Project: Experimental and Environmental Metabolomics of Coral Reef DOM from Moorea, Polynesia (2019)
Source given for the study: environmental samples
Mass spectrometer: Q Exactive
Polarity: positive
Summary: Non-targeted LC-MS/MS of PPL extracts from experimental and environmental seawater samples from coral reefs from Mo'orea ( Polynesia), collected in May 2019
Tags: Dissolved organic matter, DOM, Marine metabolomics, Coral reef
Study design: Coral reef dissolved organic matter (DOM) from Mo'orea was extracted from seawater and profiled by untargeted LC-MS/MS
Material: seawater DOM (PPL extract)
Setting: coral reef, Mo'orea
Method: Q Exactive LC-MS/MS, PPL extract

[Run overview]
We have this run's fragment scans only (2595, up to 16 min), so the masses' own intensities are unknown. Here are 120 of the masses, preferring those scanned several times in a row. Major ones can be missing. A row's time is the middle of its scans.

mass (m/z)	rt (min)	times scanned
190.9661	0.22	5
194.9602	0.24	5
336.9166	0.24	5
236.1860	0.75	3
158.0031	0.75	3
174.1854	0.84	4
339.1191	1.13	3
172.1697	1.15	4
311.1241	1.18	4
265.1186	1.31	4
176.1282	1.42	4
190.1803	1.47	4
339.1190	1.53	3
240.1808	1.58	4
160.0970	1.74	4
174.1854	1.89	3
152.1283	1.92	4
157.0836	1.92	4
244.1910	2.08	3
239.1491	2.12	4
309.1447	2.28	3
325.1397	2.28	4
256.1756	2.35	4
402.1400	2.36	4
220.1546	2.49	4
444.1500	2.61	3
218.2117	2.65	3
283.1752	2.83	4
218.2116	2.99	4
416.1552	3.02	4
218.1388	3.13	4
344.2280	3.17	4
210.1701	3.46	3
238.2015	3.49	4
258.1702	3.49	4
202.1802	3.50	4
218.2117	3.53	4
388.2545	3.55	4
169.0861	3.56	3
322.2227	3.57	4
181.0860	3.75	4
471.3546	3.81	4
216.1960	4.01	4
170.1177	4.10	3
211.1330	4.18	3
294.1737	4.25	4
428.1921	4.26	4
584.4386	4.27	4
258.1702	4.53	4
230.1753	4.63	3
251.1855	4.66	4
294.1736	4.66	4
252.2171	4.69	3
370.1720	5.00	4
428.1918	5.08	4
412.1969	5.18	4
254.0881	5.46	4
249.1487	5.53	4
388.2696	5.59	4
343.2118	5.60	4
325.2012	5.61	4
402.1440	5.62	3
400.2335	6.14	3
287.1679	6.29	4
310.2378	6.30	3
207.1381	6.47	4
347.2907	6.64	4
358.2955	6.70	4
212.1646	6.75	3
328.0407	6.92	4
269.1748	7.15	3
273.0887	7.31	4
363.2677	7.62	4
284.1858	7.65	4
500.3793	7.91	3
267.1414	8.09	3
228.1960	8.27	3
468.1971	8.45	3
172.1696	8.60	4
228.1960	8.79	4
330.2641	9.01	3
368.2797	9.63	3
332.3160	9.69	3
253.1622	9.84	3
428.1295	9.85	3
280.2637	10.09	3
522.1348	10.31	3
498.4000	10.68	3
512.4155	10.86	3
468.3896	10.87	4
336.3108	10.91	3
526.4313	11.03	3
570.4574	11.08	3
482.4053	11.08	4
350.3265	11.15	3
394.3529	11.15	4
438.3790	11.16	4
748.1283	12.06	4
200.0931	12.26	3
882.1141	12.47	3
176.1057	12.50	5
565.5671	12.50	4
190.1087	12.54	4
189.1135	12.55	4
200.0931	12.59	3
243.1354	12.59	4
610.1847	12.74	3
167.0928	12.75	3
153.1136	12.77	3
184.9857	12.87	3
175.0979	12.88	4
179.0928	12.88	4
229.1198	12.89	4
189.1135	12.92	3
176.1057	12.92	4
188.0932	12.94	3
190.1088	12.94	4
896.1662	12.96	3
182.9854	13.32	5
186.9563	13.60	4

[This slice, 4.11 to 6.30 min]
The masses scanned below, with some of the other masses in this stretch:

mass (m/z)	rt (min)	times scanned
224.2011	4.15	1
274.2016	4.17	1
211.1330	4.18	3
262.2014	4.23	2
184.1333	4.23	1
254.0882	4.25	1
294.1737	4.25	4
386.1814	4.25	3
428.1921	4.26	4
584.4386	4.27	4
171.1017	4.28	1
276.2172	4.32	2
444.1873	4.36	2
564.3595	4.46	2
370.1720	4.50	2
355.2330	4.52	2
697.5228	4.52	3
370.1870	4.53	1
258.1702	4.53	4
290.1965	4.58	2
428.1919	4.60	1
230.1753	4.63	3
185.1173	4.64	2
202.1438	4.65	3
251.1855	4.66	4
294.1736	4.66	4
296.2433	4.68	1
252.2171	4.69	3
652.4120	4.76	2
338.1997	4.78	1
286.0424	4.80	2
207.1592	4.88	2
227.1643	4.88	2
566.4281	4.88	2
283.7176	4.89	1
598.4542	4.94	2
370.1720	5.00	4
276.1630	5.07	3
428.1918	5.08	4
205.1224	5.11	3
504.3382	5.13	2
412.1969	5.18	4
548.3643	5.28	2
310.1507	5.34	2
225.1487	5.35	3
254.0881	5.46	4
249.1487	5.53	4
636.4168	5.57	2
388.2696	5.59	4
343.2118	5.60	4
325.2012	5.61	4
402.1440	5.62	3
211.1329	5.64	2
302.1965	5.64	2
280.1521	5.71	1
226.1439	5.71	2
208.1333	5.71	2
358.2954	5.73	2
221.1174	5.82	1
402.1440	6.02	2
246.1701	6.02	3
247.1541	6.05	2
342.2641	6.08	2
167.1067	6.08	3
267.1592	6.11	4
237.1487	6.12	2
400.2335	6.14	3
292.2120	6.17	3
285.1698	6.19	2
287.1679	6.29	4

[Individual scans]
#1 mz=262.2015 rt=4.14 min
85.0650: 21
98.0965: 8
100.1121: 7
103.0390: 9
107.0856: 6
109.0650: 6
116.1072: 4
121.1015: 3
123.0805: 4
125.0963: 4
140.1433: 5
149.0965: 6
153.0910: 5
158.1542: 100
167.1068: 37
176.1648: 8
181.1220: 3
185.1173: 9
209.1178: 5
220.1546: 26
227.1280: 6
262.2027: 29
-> Ion formula probably C13H28NO4+. A better scan would help confirm this. Confidence 0.89.
Assigned peaks:
85.0650: C5H9O+
103.0390: C4H7O3+
107.0856: C8H11+
109.0650: C7H9O+
123.0805: C8H11O+
149.0965: C10H13O+
158.1542: C9H20NO+
167.1068: C10H15O2+
176.1648: C9H22NO2+
185.1173: C10H17O3+
220.1546: C10H22NO4+
262.2027: C13H28NO4+ precursor

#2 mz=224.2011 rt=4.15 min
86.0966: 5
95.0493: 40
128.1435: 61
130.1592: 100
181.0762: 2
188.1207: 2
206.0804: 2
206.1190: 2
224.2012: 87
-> The ion is C14H26NO+. Confidence 0.98.
Assigned peaks:
86.0966: C5H12N+
95.0493: C6H7O+
128.1435: C8H18N+
130.1592: C8H20N+
224.2012: C14H26NO+ precursor

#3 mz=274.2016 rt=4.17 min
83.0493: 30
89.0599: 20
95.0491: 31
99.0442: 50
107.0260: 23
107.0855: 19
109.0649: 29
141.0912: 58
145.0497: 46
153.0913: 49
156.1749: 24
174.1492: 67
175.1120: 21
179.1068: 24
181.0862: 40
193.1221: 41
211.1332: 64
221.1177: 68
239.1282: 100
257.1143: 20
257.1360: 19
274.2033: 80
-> Fragments with one fitting formula: 174.1492 C9H20NO2+, 156.1749 C10H22N+, 145.0497 C6H9O4+, 141.0912 C8H13O2+, 99.0442 C5H7O2+, 89.0599 C4H9O2+, 83.0493 C5H7O+. Possible markers: 89.0599 (polyethylene glycol unit).

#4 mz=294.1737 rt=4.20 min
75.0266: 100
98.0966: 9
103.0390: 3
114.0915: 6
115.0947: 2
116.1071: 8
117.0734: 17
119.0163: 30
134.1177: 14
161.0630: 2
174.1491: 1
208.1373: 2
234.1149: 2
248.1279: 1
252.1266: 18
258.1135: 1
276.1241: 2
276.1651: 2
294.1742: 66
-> Ion formula probably C13H28NO4S+. A better scan would help confirm this. Confidence 0.74.
Assigned peaks:
75.0266: C3H7S+
98.0966: C6H12N+
114.0915: C6H12NO+
116.1071: C6H14NO+
117.0734: C6H13S+
119.0163: C4H7O2S+
134.1177: C6H16NO2+
252.1266: C10H22NO4S+
294.1742: C13H28NO4S+ precursor

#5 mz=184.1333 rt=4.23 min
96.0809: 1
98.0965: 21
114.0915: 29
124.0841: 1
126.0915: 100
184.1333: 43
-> C10H18NO2+; most likely C10H17NO2 as [M+H]+. No structure assigned. Confidence 0.80.
Ranked candidates for C10H17NO2 [M+H]+:
0.32 1-(3-oxobutyl)azepan-2-one, CC(=O)CCN1CCCCCC1=O
0.68 not listed
Assigned peaks:
98.0965: C6H12N+
114.0915: C6H12NO+
126.0915: C7H12NO+
184.1333: C10H18NO2+ precursor

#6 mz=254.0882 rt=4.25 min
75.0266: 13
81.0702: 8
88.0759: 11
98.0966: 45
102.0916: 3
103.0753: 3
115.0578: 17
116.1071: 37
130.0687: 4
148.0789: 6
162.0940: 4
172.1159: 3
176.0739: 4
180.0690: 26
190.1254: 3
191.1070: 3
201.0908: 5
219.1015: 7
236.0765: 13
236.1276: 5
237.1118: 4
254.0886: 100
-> Precursor loses H2O to 236.0765. Fragments with one fitting formula: 103.0753 C5H11O2+, 88.0759 C4H10NO+. Ranked ion formulas (unconfirmed): C9H20NO3S2+, score 0.18.

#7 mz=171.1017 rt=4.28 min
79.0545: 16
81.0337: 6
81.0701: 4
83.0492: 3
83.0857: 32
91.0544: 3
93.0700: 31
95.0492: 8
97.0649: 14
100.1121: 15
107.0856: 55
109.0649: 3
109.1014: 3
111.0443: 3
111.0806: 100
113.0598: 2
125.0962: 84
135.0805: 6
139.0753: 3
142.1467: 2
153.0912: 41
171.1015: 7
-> C9H15O3+; most likely C9H14O3 as [M+H]+. No structure assigned. Confidence 0.90. Likely class: Lactones.
Assigned peaks:
79.0545: C6H7+
81.0337: C5H5O+
83.0857: C6H11+
93.0700: C7H9+
95.0492: C6H7O+
97.0649: C6H9O+
107.0856: C8H11+
111.0806: C7H11O+
125.0962: C8H13O+
135.0805: C9H11O+
153.0912: C9H13O2+
171.1015: C9H15O3+ precursor

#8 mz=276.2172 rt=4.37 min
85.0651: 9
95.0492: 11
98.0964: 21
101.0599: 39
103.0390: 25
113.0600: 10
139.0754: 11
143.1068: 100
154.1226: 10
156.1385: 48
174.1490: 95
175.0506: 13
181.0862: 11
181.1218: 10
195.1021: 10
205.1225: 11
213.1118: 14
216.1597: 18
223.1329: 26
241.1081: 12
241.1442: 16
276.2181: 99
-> Ion formula probably C14H30NO4+. Confidence 0.75.
Assigned peaks:
85.0651: C5H9O+
95.0492: C6H7O+
98.0964: C6H12N+
101.0599: C5H9O2+
103.0390: C4H7O3+
113.0600: C6H9O2+
139.0754: C8H11O2+
143.1068: C8H15O2+
156.1385: C9H18NO+
174.1490: C9H20NO2+
181.1218: C11H17O2+
216.1597: C11H22NO3+
276.2181: C14H30NO4+ precursor

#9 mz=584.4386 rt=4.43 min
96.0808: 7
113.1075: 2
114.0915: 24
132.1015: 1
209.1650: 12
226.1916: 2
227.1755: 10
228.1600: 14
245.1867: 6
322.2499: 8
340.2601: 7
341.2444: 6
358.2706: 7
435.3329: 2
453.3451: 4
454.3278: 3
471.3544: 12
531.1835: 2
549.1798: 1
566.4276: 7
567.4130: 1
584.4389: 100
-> [M+H]+ of C30H57N5O6, probably NCCCCCC(=O)NCCCCCC(=O)NCCCCCC(=O)NCCCCCC(=O)NCCCCCC(=O)O. Confidence 0.79. Likely class: Fatty Acyls.
Ranked candidates for C30H57N5O6 [M+H]+:
0.79 NCCCCCC(=O)NCCCCCC(=O)NCCCCCC(=O)NCCCCCC(=O)NCCCCCC(=O)O
0.21 not listed
Assigned peaks:
96.0808: C6H10N+
113.1075: C6H13N2+
114.0915: C6H12NO+ (piece *C(=O)CCCCCN)
132.1015: C6H14NO2+ (piece *NCCCCCC(=O)O)
209.1650: C12H21N2O+
226.1916: C12H24N3O+
227.1755: C12H23N2O2+ (piece *C(=O)CCCCCNC(=O)CCCCCN)
228.1600: C12H22NO3+ (piece *CCCCCC(=O)NCCCCCC(=O)O)
245.1867: C12H25N2O3+ (piece *NCCCCCC(=O)NCCCCCC(=O)O)
322.2499: C18H32N3O2+
340.2601: C18H34N3O3+ (piece *C(=O)CCCCCNC(=O)CCCCCNC(=O)CCCCCN)
341.2444: C18H33N2O4+ (piece *CCCCCC(=O)NCCCCCC(=O)NCCCCCC(=O)O)
358.2706: C18H36N3O4+ (piece *NCCCCCC(=O)NCCCCCC(=O)NCCCCCC(=O)O)
435.3329: C24H43N4O3+
454.3278: C24H44N3O5+ (piece *CCCCCC(=O)NCCCCCC(=O)NCCCCCC(=O)NCCCCCC(=O)O)
471.3544: C24H47N4O5+ (piece *NCCCCCC(=O)NCCCCCC(=O)NCCCCCC(=O)NCCCCCC(=O)O)
566.4276: C30H56N5O5+
567.4130: C30H55N4O6+
584.4389: C30H58N5O6+ precursor

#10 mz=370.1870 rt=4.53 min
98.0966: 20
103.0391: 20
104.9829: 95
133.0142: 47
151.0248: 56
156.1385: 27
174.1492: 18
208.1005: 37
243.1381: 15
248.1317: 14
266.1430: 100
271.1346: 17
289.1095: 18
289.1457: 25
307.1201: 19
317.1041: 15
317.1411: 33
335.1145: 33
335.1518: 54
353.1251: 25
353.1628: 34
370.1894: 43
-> The ion is C18H28NO7+. A better scan would help confirm this.

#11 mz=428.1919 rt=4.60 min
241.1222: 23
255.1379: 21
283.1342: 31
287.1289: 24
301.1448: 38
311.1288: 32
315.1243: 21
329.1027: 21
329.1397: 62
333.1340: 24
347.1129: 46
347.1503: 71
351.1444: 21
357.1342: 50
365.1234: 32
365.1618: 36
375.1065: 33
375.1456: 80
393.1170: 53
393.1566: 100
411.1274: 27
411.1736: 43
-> C20H30NO9+; most likely C20H26O9 as [M+NH4]+. No structure assigned.

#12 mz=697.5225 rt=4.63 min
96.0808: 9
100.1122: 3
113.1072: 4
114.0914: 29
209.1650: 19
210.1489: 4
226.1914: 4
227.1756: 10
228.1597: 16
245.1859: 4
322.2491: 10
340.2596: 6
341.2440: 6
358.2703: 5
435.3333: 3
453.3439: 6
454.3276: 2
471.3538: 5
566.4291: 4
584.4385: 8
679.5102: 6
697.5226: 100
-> [M+H]+ of C36H68N6O7; a weak lead is NCCCCCC(=O)NCCCCCC(=O)NCCCCCC(=O)NCCCCCC(=O)NCCCCCC(=O)NCCCCCC(=O)O or something close to it. Confidence 0.50.
Ranked candidates for C36H68N6O7 [M+H]+:
0.27 NCCCCCC(=O)NCCCCCC(=O)NCCCCCC(=O)NCCCCCC(=O)NCCCCCC(=O)NCCCCCC(=O)O
0.05 NCCCCCCNC(=O)CCCCC(=O)NCCCCCCNC(=O)CCCCC(=O)NCCCCCCNC(=O)CCCCC(=O)O
0.68 not listed
Assigned peaks:
96.0808: C6H10N+
100.1122: C6H14N+
113.1072: C6H13N2+
114.0914: C6H12NO+
209.1650: C12H21N2O+
210.1489: C12H20NO2+
226.1914: C12H24N3O+
227.1756: C12H23N2O2+
228.1597: C12H22NO3+
245.1859: C12H25N2O3+
322.2491: C18H32N3O2+
340.2596: C18H34N3O3+
341.2440: C18H33N2O4+
358.2703: C18H36N3O4+
453.3439: C24H45N4O4+
454.3276: C24H44N3O5+
471.3538: C24H47N4O5+
566.4291: C30H56N5O5+
584.4385: C30H58N5O6+
679.5102: C36H67N6O6+
697.5226: C36H69N6O7+ precursor

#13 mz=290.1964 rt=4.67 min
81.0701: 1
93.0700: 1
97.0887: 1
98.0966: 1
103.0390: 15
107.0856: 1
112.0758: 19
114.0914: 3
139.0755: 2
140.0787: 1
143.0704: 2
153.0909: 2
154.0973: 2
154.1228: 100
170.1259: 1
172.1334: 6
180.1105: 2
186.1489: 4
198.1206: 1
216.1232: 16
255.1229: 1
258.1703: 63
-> Ion formula probably C14H28NO5+. Confidence 0.53.
Assigned peaks:
103.0390: C4H7O3+
112.0758: C6H10NO+
154.1228: C9H16NO+
172.1334: C9H18NO2+
216.1232: C10H18NO4+
258.1703: C13H24NO4+

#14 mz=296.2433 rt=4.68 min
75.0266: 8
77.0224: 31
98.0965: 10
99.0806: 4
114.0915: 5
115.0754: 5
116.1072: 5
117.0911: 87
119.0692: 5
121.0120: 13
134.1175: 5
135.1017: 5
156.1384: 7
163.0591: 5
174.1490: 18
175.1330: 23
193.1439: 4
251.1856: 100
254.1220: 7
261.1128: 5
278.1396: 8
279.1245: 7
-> Tentatively CCOCC(C)OCC(C)OCC(C)OCC(C)O (C14H30O5, [M+NH4]+). Confidence 0.57. Likely class: Organooxygen compounds.
Ranked candidates for C14H30O5 [M+NH4]+:
0.57 CCOCC(C)OCC(C)OCC(C)OCC(C)O
0.06 2-[2-[2-(2-ethoxypropoxy)propoxy]propoxy]propan-1-ol, CCOC(C)COC(C)COC(C)COC(C)CO
0.37 not listed
Assigned peaks:
115.0754: C6H11O2+
117.0911: C6H13O2+
135.1017: C6H15O3+
156.1384: C9H18NO+
193.1439: C9H21O4+
251.1856: C12H27O5+

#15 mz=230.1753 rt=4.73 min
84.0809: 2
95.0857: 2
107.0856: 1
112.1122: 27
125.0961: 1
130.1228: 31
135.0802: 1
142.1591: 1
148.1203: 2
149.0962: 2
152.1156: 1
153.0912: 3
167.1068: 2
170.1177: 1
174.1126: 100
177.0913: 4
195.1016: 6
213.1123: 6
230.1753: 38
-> [M+H]+ of C12H23NO3, probably Icaridin, CCC(C)OC(=O)N1CCCCC1CCO. Confidence 0.81. Likely class: Piperidines.
Ranked candidates for C12H23NO3 [M+H]+:
0.81 Icaridin, CCC(C)OC(=O)N1CCCCC1CCO
0.19 not listed
Assigned peaks:
112.1122: C7H14N+
130.1228: C7H16NO+ (piece *N1CCCCC1CCO)
174.1126: C8H16NO3+ (piece *OC(=O)N1CCCCC1CCO)
230.1753: C12H24NO3+ precursor

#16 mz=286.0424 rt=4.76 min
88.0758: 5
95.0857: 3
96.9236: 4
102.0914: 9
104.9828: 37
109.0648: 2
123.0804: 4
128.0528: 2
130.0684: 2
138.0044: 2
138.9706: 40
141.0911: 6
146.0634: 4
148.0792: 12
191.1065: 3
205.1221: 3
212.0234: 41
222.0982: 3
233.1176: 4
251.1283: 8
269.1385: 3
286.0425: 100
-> No confident match or formula.

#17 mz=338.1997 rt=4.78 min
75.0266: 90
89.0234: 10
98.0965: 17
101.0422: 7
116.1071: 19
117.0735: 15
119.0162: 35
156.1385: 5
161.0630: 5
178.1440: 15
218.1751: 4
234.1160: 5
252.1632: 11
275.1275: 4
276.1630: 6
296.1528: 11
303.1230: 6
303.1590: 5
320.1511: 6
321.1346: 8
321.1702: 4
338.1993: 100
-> C15H32NO5S+; most likely C15H31NO5S as [M+H]+. No structure assigned. Confidence 0.80.
Assigned peaks:
75.0266: C3H7S+
89.0234: C3H5O3+
98.0965: C6H12N+
101.0422: C5H9S+
116.1071: C6H14NO+
117.0735: C6H13S+
119.0162: C4H7O2S+
156.1385: C9H18NO+
161.0630: C7H13O2S+
178.1440: C8H20NO3+
218.1751: C11H24NO3+
234.1160: C10H20NO3S+
252.1632: C11H26NO3S+
276.1630: C13H26NO3S+
296.1528: C12H26NO5S+
338.1993: C15H32NO5S+ precursor

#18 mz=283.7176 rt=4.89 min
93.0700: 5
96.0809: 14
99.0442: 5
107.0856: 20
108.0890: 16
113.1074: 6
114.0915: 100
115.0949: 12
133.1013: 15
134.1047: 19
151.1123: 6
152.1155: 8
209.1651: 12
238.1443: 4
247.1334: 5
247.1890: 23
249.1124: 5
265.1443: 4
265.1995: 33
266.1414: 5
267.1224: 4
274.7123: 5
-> No annotation.

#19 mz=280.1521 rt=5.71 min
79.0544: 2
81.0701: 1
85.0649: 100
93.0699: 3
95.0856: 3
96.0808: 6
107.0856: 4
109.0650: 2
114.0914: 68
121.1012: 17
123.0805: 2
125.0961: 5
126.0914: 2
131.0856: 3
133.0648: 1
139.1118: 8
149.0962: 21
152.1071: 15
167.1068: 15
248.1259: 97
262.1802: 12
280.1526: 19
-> The ion is C13H23NNaO4+. Another ion of the same compound would help confirm this. Confidence 0.92.
Assigned peaks:
85.0649: C5H9O+
96.0808: C6H10N+
107.0856: C8H11+
114.0914: C6H12NO+
121.1012: C9H13+
125.0961: C8H13O+
139.1118: C9H15O+
149.0962: C10H13O+
152.1071: C9H14NO+
167.1068: C10H15O2+
248.1259: C12H19NNaO3+
280.1526: C13H23NNaO4+ precursor

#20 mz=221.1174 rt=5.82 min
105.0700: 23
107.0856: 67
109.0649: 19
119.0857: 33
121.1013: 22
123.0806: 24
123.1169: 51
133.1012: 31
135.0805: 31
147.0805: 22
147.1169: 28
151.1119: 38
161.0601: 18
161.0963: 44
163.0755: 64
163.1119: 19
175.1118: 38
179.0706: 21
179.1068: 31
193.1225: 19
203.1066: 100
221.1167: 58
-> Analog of Eremofortin B (CC(C)=C1CC2(C)C(=CC1=O)C1OC1C(O)C2C); mass difference -28.0313, -C2H4. So [M+H]+ of C13H16O3. The scaffold is a hypothesis.
Assigned peaks:
105.0700: C8H9+
107.0856: C8H11+
109.0649: C7H9O+
119.0857: C9H11+
121.1013: C9H13+
123.0806: C8H11O+
133.1012: C10H13+
135.0805: C9H11O+
147.0805: C10H11O+
147.1169: C11H15+
151.1119: C10H15O+
161.0601: C10H9O2+
161.0963: C11H13O+
163.0755: C10H11O2+
163.1119: C11H15O+
175.1118: C12H15O+
179.1068: C11H15O2+
193.1225: C12H17O2+
203.1066: C13H15O2+
221.1167: C13H17O3+ precursor

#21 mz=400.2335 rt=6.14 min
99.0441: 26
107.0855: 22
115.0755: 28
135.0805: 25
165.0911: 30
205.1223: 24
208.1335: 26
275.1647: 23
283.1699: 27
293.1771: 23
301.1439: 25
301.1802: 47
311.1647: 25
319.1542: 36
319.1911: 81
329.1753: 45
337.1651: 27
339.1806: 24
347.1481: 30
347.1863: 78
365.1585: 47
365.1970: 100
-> The ion is C20H34NO7+. Confidence 0.99.
Assigned peaks:
99.0441: C5H7O2+
107.0855: C8H11+
115.0755: C6H11O2+
135.0805: C9H11O+
165.0911: C10H13O2+
205.1223: C13H17O2+
208.1335: C12H18NO2+
275.1647: C17H23O3+
283.1699: C19H23O2+
301.1439: C18H21O4+
301.1802: C19H25O3+
311.1647: C20H23O3+
319.1542: C18H23O5+
319.1911: C19H27O4+
329.1753: C20H25O4+
337.1651: C18H25O6+
339.1806: C18H27O6+
347.1863: C20H27O5+
365.1970: C20H29O6+

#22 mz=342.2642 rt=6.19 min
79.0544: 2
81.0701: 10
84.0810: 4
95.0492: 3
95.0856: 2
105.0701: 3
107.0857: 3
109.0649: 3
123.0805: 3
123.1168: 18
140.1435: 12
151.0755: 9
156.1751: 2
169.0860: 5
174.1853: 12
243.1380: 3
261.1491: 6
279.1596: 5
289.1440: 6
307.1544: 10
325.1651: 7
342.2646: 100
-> The ion is C19H36NO4+. Confidence 0.98.
Assigned peaks:
79.0544: C6H7+
81.0701: C6H9+
84.0810: C5H10N+
95.0492: C6H7O+
95.0856: C7H11+
105.0701: C8H9+
107.0857: C8H11+
109.0649: C7H9O+
123.0805: C8H11O+
123.1168: C9H15+
140.1435: C9H18N+
151.0755: C9H11O2+
156.1751: C10H22N+
169.0860: C9H13O3+
174.1853: C10H24NO+
342.2646: C19H36NO4+ precursor

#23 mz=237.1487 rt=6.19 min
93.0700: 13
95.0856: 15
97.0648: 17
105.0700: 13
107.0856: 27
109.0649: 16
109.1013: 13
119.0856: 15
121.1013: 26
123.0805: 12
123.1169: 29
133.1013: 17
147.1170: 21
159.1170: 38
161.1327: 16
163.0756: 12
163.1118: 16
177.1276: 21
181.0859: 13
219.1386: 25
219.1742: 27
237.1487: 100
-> Level 3: related to the [M+H]+ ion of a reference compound, CC1=C(CCC(C)CC(=O)O)C2(C)CCCC(C)(C)C2C(=O)C1, with -C6H12 (-84.0939 Da). Likely C14H20O3, observed as [M+H]+. The link is tentative.
Assigned peaks:
93.0700: C7H9+
95.0856: C7H11+
97.0648: C6H9O+
105.0700: C8H9+
107.0856: C8H11+
109.0649: C7H9O+
109.1013: C8H13+
119.0856: C9H11+
121.1013: C9H13+
123.0805: C8H11O+
123.1169: C9H15+
133.1013: C10H13+
147.1170: C11H15+
159.1170: C12H15+
161.1327: C12H17+
163.0756: C10H11O2+
163.1118: C11H15O+
177.1276: C12H17O+
219.1386: C14H19O2+
237.1487: C14H21O3+ precursor

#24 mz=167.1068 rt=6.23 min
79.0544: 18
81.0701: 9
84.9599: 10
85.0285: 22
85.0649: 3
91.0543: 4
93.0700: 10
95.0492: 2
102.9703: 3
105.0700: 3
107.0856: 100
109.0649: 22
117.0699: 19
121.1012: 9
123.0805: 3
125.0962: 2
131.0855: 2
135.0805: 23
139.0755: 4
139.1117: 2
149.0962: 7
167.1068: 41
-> The ion is C10H15O2+. Confidence 1.00.
Assigned peaks:
79.0544: C6H7+
81.0701: C6H9+
85.0285: C4H5O2+
91.0543: C7H7+
93.0700: C7H9+
107.0856: C8H11+
109.0649: C7H9O+
117.0699: C9H9+
121.1012: C9H13+
135.0805: C9H11O+
139.0755: C8H11O2+
149.0962: C10H13O+
167.1068: C10H15O2+ precursor

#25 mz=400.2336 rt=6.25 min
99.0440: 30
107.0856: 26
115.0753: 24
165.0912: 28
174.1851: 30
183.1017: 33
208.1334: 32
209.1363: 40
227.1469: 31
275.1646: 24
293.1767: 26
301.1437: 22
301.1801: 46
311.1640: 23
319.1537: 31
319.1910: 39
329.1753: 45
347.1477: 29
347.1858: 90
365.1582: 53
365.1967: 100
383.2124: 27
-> The ion is C20H34NO7+. Confidence 0.97.
Assigned peaks:
99.0440: C5H7O2+
107.0856: C8H11+
115.0753: C6H11O2+
165.0912: C10H13O2+
174.1851: C10H24NO+
183.1017: C10H15O3+
208.1334: C12H18NO2+
275.1646: C17H23O3+
301.1437: C18H21O4+
301.1801: C19H25O3+
311.1640: C20H23O3+
319.1537: C18H23O5+
319.1910: C19H27O4+
329.1753: C20H25O4+
347.1858: C20H27O5+
365.1967: C20H29O6+

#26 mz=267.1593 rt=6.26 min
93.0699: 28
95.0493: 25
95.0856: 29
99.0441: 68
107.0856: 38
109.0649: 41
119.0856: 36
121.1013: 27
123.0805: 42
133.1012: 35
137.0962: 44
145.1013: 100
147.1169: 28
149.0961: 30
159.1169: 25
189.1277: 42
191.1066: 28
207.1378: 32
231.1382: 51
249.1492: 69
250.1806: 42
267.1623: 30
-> The ion is C15H23O4+. Confidence 1.00.
Assigned peaks:
93.0699: C7H9+
95.0493: C6H7O+
95.0856: C7H11+
99.0441: C5H7O2+
107.0856: C8H11+
109.0649: C7H9O+
119.0856: C9H11+
121.1013: C9H13+
123.0805: C8H11O+
133.1012: C10H13+
137.0962: C9H13O+
145.1013: C11H13+
147.1169: C11H15+
149.0961: C10H13O+
159.1169: C12H15+
189.1277: C13H17O+
191.1066: C12H15O2+
207.1378: C13H19O2+
231.1382: C15H19O2+
249.1492: C15H21O3+
267.1623: C15H23O4+ precursor

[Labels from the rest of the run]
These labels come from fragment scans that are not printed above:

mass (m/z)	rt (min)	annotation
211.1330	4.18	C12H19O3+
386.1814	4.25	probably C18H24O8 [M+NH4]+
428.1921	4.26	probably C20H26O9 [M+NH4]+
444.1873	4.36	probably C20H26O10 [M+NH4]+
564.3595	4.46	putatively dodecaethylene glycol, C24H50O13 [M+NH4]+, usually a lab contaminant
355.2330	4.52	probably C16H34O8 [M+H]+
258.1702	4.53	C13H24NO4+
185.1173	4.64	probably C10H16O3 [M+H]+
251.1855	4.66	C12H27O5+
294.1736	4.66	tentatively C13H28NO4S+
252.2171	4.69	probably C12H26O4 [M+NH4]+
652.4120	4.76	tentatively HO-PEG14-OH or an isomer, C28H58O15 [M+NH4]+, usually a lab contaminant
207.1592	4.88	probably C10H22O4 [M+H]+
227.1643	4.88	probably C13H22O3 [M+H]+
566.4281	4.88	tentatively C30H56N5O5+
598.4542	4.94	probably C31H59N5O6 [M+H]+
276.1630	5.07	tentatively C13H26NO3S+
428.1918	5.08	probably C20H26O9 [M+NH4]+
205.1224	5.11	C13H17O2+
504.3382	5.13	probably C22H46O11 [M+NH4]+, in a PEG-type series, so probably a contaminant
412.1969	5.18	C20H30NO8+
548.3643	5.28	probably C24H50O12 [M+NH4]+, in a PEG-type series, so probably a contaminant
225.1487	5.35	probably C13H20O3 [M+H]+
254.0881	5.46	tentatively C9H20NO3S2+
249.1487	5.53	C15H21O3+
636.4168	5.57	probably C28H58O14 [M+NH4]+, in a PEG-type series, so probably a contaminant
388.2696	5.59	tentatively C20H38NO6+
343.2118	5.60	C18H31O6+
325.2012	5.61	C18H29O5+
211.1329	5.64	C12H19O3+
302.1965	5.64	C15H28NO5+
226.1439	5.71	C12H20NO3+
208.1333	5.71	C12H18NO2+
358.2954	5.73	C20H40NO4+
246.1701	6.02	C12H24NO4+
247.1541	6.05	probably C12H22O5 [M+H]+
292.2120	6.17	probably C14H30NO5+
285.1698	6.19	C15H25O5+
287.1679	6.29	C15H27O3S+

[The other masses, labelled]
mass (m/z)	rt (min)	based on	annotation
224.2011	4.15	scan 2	C14H26NO+
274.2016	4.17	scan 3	no label
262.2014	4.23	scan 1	tentatively C13H28NO4+
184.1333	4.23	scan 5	probably C10H17NO2 [M+H]+
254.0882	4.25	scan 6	no label
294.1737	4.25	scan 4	tentatively C13H28NO4S+
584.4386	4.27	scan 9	likely NCCCCCC(=O)NCCCCCC(=O)NCCCCCC(=O)NCCCCCC(=O)NCCCCCC(=O)O, C30H57N5O6 [M+H]+, usually a lab contaminant
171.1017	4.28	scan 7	probably C9H14O3 [M+H]+
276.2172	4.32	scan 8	tentatively C14H30NO4+
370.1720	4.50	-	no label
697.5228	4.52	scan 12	tentatively NCCCCCC(=O)NCCCCCC(=O)NCCCCCC(=O)NCCCCCC(=O)NCCCCCC(=O)NCCCCCC(=O)O or an isomer, C36H68N6O7 [M+H]+, usually a lab contaminant
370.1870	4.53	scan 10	probably C18H28NO7+
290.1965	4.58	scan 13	tentatively C14H28NO5+
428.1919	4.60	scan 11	probably C20H26O9 [M+NH4]+
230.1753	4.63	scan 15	likely Icaridin, C12H23NO3 [M+H]+
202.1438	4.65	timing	probably [M+NH4]+ of the molecule that gives 185.1173 (C10H16O3)
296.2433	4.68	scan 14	tentatively CCOCC(C)OCC(C)OCC(C)OCC(C)O, C14H30O5 [M+NH4]+, usually a lab contaminant
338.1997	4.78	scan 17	probably C15H31NO5S [M+H]+
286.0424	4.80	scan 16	no label
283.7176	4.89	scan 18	no label
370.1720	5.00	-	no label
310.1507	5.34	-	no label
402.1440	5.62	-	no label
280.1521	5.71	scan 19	probably C13H23NNaO4+
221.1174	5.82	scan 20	probably C13H16O3 [M+H]+
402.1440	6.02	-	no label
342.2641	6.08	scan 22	C19H36NO4+
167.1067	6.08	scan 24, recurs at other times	C10H15O2+ (perhaps background, or a peak's tail)
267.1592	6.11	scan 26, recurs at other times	C15H23O4+ (perhaps background, or a peak's tail)
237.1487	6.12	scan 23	probably C14H20O3 [M+H]+
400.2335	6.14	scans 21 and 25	C20H34NO7+

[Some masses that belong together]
- At 4.64 min, 2 masses probably come from one molecule, C10H16O3: 185.1173 [M+H]+ and 202.1438 [M+NH4]+.